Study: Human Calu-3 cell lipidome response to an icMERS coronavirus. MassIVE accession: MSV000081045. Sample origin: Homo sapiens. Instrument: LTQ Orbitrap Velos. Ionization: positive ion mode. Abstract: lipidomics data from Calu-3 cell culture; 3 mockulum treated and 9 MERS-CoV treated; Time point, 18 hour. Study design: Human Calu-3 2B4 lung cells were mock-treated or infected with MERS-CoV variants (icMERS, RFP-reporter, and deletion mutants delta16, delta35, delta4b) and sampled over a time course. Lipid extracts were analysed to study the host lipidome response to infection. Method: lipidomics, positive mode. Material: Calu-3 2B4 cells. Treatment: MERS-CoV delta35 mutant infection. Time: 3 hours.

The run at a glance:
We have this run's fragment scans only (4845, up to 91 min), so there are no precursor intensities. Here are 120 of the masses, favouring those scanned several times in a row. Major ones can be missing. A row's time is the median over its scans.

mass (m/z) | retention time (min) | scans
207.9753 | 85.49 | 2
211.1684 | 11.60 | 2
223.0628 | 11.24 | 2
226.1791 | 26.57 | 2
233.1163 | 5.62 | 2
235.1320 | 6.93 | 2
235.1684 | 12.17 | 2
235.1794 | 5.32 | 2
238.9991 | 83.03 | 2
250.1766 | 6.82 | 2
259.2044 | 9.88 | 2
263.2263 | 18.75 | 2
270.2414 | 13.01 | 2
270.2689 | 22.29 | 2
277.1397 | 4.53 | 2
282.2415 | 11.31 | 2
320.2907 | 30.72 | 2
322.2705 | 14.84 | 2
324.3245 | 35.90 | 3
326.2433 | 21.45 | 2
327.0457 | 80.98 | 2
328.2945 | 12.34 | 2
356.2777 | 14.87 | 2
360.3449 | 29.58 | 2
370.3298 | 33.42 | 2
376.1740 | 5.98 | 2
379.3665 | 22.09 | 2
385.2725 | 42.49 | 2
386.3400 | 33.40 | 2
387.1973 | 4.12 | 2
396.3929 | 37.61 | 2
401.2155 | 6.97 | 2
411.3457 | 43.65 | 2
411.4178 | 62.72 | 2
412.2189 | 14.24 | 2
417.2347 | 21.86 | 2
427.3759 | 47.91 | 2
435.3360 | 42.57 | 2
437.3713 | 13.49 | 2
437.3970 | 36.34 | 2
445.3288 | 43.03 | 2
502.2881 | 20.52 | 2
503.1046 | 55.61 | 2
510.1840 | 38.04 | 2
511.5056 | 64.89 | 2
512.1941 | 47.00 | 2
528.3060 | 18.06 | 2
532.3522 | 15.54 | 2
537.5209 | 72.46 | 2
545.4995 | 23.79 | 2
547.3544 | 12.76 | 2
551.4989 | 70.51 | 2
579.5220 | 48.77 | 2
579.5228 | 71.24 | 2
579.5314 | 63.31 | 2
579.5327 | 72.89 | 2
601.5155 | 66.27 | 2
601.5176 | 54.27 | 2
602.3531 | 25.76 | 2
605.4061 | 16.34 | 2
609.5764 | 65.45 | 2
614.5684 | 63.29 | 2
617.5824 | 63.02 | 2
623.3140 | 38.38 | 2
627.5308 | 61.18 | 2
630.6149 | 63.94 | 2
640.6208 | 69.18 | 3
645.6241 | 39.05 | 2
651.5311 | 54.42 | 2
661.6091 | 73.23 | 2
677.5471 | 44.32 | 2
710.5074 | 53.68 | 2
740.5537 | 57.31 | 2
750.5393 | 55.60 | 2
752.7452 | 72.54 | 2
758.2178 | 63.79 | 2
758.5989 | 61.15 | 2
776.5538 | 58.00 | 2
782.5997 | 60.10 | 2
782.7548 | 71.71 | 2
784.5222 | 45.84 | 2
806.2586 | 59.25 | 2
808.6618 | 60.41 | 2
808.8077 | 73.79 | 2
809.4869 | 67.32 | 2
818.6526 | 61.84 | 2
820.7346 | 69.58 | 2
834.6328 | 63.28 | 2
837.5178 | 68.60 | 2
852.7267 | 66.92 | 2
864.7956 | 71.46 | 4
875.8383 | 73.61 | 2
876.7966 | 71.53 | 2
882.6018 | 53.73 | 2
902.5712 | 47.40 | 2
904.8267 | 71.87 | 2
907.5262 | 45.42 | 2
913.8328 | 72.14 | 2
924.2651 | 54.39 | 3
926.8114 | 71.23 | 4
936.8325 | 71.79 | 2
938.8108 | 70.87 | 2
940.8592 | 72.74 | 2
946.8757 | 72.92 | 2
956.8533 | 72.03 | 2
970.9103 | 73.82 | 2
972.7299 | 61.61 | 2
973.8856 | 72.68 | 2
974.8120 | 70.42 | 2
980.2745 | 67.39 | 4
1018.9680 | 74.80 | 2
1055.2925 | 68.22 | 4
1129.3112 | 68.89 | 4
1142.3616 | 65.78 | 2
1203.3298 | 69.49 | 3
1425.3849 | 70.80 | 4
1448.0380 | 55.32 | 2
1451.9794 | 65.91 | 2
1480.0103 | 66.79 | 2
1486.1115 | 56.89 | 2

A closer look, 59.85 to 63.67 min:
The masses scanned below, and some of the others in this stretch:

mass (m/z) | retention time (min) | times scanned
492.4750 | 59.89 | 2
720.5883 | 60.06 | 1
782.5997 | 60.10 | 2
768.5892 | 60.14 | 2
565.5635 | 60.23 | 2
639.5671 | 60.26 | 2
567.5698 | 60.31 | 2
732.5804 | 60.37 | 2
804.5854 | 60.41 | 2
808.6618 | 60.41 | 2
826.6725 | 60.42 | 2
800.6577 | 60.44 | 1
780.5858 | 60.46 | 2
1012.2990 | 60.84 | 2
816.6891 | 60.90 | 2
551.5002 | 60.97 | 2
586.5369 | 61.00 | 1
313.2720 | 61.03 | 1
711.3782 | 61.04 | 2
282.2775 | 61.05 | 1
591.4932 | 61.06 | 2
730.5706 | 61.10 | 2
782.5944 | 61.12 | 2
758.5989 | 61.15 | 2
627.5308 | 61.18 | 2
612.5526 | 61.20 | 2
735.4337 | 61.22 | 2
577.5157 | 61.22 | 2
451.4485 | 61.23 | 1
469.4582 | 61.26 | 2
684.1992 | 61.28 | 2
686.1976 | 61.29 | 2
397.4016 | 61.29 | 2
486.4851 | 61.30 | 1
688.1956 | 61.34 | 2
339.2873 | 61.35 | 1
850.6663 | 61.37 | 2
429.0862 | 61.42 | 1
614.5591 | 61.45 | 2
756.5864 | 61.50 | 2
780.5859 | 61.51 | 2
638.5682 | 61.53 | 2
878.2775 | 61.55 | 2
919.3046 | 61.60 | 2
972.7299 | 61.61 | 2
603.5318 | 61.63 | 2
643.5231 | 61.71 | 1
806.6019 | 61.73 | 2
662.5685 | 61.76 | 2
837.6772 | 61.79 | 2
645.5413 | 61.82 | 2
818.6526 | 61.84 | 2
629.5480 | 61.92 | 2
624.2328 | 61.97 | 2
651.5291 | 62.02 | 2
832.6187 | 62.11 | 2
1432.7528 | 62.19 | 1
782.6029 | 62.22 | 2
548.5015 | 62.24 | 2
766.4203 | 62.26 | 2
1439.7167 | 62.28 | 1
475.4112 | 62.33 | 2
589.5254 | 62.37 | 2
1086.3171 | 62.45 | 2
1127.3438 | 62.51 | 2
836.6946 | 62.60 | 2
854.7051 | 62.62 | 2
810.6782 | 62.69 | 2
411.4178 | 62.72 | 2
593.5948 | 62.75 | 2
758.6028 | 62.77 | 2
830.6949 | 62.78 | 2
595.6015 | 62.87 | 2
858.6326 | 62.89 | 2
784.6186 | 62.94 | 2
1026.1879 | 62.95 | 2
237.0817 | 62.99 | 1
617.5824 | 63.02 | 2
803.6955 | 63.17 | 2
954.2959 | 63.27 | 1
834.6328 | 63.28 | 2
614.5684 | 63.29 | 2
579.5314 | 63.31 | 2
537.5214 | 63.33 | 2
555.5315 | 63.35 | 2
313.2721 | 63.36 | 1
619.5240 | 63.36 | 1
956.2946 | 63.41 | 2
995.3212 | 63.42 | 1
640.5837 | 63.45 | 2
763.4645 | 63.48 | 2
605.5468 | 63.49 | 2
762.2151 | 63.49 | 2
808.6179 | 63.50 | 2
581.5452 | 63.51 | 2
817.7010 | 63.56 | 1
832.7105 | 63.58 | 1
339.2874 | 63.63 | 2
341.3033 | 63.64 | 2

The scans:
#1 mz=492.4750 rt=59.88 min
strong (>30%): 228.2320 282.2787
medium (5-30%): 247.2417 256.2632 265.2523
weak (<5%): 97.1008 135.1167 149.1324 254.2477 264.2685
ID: C32H62NO2+; most likely C32H61NO2 as [M+H]+. No structure assigned.
Candidates for C32H61NO2 [M+H]+, with the chance of each: 0.20 CCCCCCCCC=CCCCCCCCC(=O)NC(=O)CCCCCCCCCCCCC (in silico); 0.80 something else
Assigned peaks: 228.2320: C14H30NO+; 247.2417: C18H31+; 256.2632: C16H34NO+; 265.2523: C18H33O+; 282.2787: C18H36NO+

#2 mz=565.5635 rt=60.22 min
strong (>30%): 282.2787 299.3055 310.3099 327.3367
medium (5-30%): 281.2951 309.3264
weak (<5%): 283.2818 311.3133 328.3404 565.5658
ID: Ion formula C36H73N2O2+; adduct and structure open.
Assigned peaks: 281.2951: C18H37N2+; 282.2787: C18H36NO+; 299.3055: C18H39N2O+; 309.3264: C20H41N2+; 310.3099: C20H40NO+; 327.3367: C20H43N2O+; 565.5658: C36H73N2O2+ (precursor)

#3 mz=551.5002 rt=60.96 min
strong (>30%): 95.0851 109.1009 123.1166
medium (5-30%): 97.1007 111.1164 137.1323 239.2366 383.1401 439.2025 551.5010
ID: Ion formula C35H67O4+; adduct and structure open. Likely class: Glycerolipids.
Assigned peaks: 95.0851: C7H11+; 97.1007: C7H13+; 109.1009: C8H13+; 111.1164: C8H15+; 123.1166: C9H15+; 137.1323: C10H17+; 239.2366: C16H31O+; 551.5010: C35H67O4+ (precursor)

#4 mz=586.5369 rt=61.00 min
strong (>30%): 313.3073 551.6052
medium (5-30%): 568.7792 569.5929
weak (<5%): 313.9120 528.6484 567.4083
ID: Best ion formula, uncertain: C35H72NO5+.

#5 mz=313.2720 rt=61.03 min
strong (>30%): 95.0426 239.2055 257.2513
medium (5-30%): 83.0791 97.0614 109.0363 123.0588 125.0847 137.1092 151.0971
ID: Best ion formula, uncertain: C19H37O3+. A better scan would help confirm this. Some main peaks are unassigned, so the spectrum may be mixed.

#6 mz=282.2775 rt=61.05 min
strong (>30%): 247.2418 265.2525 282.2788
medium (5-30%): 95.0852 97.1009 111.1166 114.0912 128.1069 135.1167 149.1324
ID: Tentatively the lipid FA 18:1 amide (C18H35NO, [M+H]+).
Assigned peaks: 95.0852: C7H11+; 97.1009: C7H13+; 111.1166: C8H15+; 114.0912: C6H12NO+; 128.1069: C7H14NO+; 135.1167: C10H15+; 149.1324: C11H17+; 247.2418: C18H31+ loss of H2O + NH3; 265.2525: C18H33O+ loss of NH3; 282.2788: C18H36NO+ (precursor)

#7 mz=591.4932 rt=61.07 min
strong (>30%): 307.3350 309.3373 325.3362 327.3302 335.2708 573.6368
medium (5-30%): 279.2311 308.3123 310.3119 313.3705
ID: Ion formula C35H68NaO5+; adduct and structure open. A better scan would help confirm this.

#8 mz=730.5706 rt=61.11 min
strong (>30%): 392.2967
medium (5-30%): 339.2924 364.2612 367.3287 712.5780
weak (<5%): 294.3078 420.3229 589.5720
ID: Ion formula C41H81NO7P+; adduct and structure open. A better scan would help confirm this.

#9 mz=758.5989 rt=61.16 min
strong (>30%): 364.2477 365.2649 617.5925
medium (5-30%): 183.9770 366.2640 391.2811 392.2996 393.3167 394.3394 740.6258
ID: Best ion formula, uncertain: C43H85NO7P+. A better scan would help confirm this.

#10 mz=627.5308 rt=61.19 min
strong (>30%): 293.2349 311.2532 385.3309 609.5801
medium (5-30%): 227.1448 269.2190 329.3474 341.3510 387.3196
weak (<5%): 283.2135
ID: Best ion formula, uncertain: C41H71O4+. Some main peaks are unassigned, so the spectrum may be mixed.

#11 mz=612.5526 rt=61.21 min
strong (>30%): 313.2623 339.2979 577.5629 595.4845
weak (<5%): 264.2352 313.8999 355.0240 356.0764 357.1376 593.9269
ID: Best ion formula, uncertain: C37H74NO5+. Some main peaks are unassigned, so the spectrum may be mixed.

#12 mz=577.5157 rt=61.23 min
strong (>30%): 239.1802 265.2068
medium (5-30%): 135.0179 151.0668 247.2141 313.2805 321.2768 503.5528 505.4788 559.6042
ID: Best ion formula, uncertain: C37H69O4+.

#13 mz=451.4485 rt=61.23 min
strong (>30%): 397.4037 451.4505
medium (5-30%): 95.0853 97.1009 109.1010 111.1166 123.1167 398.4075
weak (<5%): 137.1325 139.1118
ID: Best ion formula, uncertain: C30H59O2+. This ion alone may not settle the call.
Assigned peaks: 95.0853: C7H11+; 97.1009: C7H13+; 109.1010: C8H13+; 111.1166: C8H15+; 123.1167: C9H15+; 137.1325: C10H17+; 139.1118: C9H15O+; 397.4037: C26H53O2+ loss of C4H6; 451.4505: C30H59O2+ (precursor)

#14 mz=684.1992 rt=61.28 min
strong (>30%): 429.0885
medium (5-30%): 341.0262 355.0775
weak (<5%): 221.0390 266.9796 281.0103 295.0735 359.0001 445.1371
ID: Reads as siloxane background ion. A better scan would help confirm this.

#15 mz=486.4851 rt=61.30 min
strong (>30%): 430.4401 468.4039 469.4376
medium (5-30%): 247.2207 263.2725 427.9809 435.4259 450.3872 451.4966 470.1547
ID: Best ion formula, uncertain: C30H64NO3+.

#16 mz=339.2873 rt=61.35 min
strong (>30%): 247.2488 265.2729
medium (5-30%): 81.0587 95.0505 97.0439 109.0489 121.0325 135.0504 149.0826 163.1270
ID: Best ion formula, uncertain: C21H39O3+. A better scan would help confirm this. Some main peaks are unassigned, so the spectrum may be mixed.

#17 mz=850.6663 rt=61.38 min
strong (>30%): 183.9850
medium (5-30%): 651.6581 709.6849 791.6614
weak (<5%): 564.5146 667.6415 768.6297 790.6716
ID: Best ion formula, uncertain: C50H93NO7P+. A better scan would help confirm this.

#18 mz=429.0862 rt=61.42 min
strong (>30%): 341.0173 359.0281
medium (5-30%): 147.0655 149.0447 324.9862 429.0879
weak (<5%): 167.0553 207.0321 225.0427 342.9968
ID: Reads as siloxane background ion.

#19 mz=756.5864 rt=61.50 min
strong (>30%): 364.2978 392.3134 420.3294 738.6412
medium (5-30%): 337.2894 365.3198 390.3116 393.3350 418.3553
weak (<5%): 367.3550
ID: Best ion formula, uncertain: C43H83NO7P+. A better scan would help confirm this.

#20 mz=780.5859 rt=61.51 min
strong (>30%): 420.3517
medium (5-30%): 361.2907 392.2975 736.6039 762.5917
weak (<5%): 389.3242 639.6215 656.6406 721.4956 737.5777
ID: Ion formula C45H83NO7P+; adduct and structure open. Likely class: Glycerophospholipids. A better scan would help confirm this.

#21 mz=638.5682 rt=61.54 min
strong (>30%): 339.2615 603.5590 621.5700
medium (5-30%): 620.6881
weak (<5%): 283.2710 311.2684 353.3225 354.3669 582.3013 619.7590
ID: Ion formula C39H76NO5+; adduct and structure open. A better scan would help confirm this. Some main peaks are unassigned, so the spectrum may be mixed.

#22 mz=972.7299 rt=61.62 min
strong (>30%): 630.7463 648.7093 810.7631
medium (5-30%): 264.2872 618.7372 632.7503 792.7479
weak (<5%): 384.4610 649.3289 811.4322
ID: Ion formula C54H102NO13+; adduct and structure open. A better scan would help confirm this.

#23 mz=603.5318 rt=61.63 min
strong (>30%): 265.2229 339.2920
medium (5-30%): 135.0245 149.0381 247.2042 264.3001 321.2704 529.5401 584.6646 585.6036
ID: Best ion formula, uncertain: C39H71O4+.

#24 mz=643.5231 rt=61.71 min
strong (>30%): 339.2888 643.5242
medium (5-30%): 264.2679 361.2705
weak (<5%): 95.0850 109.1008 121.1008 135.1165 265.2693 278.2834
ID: Best ion formula, uncertain: C39H72NaO5+.
Assigned peaks: 95.0850: C7H11+; 109.1008: C8H13+; 121.1008: C9H13+; 135.1165: C10H15+; 339.2888: C21H39O3+; 361.2705: C21H38NaO3+; 643.5242: C39H72NaO5+ (precursor)

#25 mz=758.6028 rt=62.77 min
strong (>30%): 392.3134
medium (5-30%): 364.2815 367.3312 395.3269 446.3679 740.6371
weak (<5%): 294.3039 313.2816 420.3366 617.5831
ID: Best ion formula, uncertain: C43H85NO7P+. A better scan would help confirm this.

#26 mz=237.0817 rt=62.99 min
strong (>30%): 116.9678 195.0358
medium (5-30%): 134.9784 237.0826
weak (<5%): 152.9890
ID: Reads as inorganic or metal-containing ion.

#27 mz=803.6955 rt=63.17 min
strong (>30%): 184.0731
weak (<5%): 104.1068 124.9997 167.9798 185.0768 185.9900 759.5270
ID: Level 3: SM 41:0;O2 | C46H95N2O6P | [M+H]+.
Assigned peaks: 184.0731: C5H15NO4P+

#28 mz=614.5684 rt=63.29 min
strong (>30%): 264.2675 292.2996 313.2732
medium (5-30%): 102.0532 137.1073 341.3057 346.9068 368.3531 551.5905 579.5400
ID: Ion formula C37H76NO5+; adduct and structure open.
Assigned peaks: 264.2675: C18H34N+; 292.2996: C20H38N+; 313.2732: C19H37O3+; 341.3057: C21H41O3+; 368.3531: C23H46NO2+

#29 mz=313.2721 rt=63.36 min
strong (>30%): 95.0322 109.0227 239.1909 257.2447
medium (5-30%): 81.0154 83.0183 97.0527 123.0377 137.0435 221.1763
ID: Best ion formula, uncertain: C19H37O3+. A better scan would help confirm this. Some main peaks are unassigned, so the spectrum may be mixed.

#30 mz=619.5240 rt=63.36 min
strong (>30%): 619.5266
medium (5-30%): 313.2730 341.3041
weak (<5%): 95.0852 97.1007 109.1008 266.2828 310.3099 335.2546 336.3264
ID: C37H72NaO5+; most likely C37H72O5 as [M+Na]+. No structure assigned.
Assigned peaks: 95.0852: C7H11+; 97.1007: C7H13+; 109.1008: C8H13+; 313.2730: C19H37O3+; 335.2546: C19H36NaO3+; 341.3041: C21H41O3+; 619.5266: C37H72NaO5+ (precursor)

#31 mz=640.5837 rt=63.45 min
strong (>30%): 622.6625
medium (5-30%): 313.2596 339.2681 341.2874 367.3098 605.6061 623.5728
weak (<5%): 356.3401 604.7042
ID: Ion formula C39H78NO5+; adduct and structure open. A better scan would help confirm this. Some main peaks are unassigned, so the spectrum may be mixed.

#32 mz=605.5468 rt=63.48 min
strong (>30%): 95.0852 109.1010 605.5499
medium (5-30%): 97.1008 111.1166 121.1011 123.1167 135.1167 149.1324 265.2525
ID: C39H73O4+; most likely C39H74O5 as [M+H-H2O]+. No structure assigned. Likely class: Glycerolipids.
Assigned peaks: 95.0852: C7H11+; 97.1008: C7H13+; 109.1010: C8H13+; 111.1166: C8H15+; 121.1011: C9H13+; 123.1167: C9H15+; 135.1167: C10H15+; 149.1324: C11H17+; 265.2525: C18H33O+; 605.5499: C39H73O4+ (precursor)

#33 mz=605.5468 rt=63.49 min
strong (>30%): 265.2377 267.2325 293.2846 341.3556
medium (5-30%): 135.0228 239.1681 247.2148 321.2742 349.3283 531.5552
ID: Best ion formula, uncertain: C39H73O4+. A better scan would help confirm this.

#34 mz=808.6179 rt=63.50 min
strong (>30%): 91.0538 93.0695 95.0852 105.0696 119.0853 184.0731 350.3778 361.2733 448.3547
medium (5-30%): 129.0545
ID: Ion formula C47H87NO7P+; adduct and structure open.
Assigned peaks: 91.0538: C7H7+; 93.0695: C7H9+; 95.0852: C7H11+; 105.0696: C8H9+; 119.0853: C9H11+; 129.0545: C6H9O3+; 184.0731: C5H15NO4P+; 350.3778: C24H48N+; 361.2733: C23H37O3+; 448.3547: C24H51NO4P+

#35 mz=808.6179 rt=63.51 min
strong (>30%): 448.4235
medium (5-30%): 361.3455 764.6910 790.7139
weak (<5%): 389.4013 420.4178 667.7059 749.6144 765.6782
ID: Ion formula C47H87NO7P+; adduct and structure open. A better scan would help confirm this.

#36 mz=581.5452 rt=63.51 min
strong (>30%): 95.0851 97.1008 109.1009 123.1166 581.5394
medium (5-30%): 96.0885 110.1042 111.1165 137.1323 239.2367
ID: Small ions: 137.1323 C10H17+, 123.1166 C9H15+, 111.1165 C8H15+, 109.1009 C8H13+, 97.1008 C7H13+, 95.0851 C7H11+. Ranked ion formulas (unconfirmed): C37H73O4+, score 0.15.

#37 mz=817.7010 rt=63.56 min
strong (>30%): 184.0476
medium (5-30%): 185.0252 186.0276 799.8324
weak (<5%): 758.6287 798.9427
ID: Best ion formula, uncertain: C47H96N2O6P+. What was isolated is the M+2 isotope of that ion.

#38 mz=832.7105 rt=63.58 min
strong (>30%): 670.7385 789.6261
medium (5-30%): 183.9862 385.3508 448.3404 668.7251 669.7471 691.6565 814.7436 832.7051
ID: Best ion formula, uncertain: C48H96NO9+. What was isolated is the M+2 isotope of that ion.

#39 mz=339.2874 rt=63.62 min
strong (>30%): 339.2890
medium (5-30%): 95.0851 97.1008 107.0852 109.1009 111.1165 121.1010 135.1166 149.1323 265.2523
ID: C21H39O3+; most likely C21H40O4 as [M+H-H2O]+. No structure assigned.
Assigned peaks: 95.0851: C7H11+; 97.1008: C7H13+; 107.0852: C8H11+; 109.1009: C8H13+; 111.1165: C8H15+; 121.1010: C9H13+; 135.1166: C10H15+; 149.1323: C11H17+; 265.2523: C18H33O+ loss of C3H6O2; 339.2890: C21H39O3+ (precursor)

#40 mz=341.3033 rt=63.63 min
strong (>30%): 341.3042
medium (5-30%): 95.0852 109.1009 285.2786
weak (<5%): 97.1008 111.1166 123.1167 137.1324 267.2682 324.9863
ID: Ion formula C21H41O3+; adduct and structure open.
Assigned peaks: 95.0852: C7H11+; 97.1008: C7H13+; 109.1009: C8H13+; 111.1166: C8H15+; 123.1167: C9H15+; 137.1324: C10H17+; 267.2682: C18H35O+ loss of C3H6O2; 285.2786: C18H37O2+ loss of C3H4O; 341.3042: C21H41O3+ (precursor)

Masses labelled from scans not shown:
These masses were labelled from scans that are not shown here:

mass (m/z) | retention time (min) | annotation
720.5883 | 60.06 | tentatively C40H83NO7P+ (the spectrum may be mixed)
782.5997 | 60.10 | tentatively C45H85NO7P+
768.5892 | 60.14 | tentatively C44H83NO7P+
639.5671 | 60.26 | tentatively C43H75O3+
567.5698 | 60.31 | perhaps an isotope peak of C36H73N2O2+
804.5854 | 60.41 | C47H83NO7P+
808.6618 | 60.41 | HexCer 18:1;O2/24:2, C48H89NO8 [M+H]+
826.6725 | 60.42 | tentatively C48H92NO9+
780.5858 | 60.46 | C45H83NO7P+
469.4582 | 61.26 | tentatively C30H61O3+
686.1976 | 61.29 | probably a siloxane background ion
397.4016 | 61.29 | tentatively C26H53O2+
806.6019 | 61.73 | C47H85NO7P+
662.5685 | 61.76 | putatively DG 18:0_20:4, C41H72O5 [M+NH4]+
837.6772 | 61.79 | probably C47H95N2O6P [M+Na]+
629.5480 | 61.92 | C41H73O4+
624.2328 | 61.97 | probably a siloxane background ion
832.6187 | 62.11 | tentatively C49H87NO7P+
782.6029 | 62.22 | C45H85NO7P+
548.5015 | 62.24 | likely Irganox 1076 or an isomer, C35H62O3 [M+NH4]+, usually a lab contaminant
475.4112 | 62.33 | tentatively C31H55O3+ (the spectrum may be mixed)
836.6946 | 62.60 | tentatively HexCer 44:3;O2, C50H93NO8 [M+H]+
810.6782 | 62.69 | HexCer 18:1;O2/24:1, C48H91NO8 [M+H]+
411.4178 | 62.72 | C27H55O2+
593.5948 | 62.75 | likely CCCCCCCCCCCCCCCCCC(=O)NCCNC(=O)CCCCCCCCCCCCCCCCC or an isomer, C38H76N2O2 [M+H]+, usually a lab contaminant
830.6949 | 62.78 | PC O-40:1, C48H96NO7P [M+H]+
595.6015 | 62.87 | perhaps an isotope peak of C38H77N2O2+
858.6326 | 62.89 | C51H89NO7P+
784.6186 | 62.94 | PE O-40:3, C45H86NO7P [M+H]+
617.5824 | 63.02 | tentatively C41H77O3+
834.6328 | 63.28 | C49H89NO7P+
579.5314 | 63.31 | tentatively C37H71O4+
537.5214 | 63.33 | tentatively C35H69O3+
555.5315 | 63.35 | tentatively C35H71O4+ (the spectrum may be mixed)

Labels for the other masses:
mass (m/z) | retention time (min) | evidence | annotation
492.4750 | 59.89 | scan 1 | probably C32H61NO2 [M+H]+
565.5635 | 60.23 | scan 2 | C36H73N2O2+
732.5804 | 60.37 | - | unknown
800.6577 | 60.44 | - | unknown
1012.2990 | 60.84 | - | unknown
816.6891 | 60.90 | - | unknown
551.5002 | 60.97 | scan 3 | C35H67O4+
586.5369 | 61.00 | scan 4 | tentatively C35H72NO5+
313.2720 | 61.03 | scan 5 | tentatively C19H37O3+ (the spectrum may be mixed)
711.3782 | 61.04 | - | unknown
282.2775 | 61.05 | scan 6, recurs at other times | tentatively FA 18:1 amide, C18H35NO [M+H]+, usually a lab contaminant (perhaps background, or a peak's tail)
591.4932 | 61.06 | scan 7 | probably C35H68NaO5+
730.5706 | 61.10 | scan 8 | probably C41H81NO7P+
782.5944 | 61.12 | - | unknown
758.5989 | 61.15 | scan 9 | tentatively C43H85NO7P+
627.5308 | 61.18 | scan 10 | tentatively C41H71O4+ (the spectrum may be mixed)
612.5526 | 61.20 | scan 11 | tentatively C37H74NO5+ (the spectrum may be mixed)
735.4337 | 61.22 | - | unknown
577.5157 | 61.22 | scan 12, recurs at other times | tentatively C37H69O4+ (perhaps background, or a peak's tail)
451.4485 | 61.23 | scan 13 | tentatively C30H59O2+
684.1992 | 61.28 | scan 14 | probably a siloxane background ion
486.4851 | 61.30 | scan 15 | tentatively C30H64NO3+
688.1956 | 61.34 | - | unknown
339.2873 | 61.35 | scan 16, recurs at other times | tentatively C21H39O3+ (the spectrum may be mixed) (perhaps background, or a peak's tail)
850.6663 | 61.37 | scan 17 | tentatively C50H93NO7P+
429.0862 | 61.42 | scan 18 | probably a siloxane background ion
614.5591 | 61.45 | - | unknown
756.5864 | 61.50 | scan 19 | tentatively C43H83NO7P+
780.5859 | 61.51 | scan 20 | probably C45H83NO7P+
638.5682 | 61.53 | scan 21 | probably C39H76NO5+ (the spectrum may be mixed)
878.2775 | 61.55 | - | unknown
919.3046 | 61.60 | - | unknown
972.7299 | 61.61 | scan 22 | probably C54H102NO13+
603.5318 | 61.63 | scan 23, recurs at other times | tentatively C39H71O4+ (perhaps background, or a peak's tail)
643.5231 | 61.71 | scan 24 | tentatively C39H72NaO5+
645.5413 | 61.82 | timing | probably [M+H]+ of the molecule that gives 662.5685 (putatively DG 18:0_20:4)
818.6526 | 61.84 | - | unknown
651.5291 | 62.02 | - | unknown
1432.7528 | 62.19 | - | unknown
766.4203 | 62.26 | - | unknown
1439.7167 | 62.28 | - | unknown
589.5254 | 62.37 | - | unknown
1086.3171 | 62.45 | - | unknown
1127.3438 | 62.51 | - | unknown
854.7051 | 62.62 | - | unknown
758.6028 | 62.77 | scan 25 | tentatively C43H85NO7P+
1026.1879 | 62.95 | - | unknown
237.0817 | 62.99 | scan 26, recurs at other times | probably an inorganic or metal-containing ion (perhaps background, or a peak's tail)
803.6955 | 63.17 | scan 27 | SM 41:0;O2, C46H95N2O6P [M+H]+
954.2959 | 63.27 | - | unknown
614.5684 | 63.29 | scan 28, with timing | probably [M+NH4]+ of the molecule that gives 619.5240 (C37H72O5)
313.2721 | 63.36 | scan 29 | tentatively C19H37O3+ (the spectrum may be mixed)
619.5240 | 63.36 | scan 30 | probably C37H72O5 [M+Na]+
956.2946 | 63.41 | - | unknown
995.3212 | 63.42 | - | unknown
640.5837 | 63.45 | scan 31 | probably C39H78NO5+ (the spectrum may be mixed)
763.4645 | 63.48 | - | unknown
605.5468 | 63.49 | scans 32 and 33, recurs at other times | probably C39H74O5 [M+H-H2O]+ (perhaps background, or a peak's tail)
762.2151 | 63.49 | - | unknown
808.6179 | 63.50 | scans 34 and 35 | C47H87NO7P+
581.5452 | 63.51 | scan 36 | unknown
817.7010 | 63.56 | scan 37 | perhaps an isotope peak of C47H96N2O6P+
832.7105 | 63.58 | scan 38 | perhaps an isotope peak of C48H96NO9+
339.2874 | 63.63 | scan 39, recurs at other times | probably C21H40O4 [M+H-H2O]+ (perhaps background, or a peak's tail)
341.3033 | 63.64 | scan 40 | C21H41O3+

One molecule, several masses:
- At 61.76 min, 2 masses probably come from one molecule, putatively DG 18:0_20:4 (C41H72O5): 662.5685 [M+NH4]+ and 645.5413 [M+H]+.
- At 63.36 min, 2 masses probably come from one molecule, C37H72O5: 619.5240 [M+Na]+ and 614.5684 [M+NH4]+.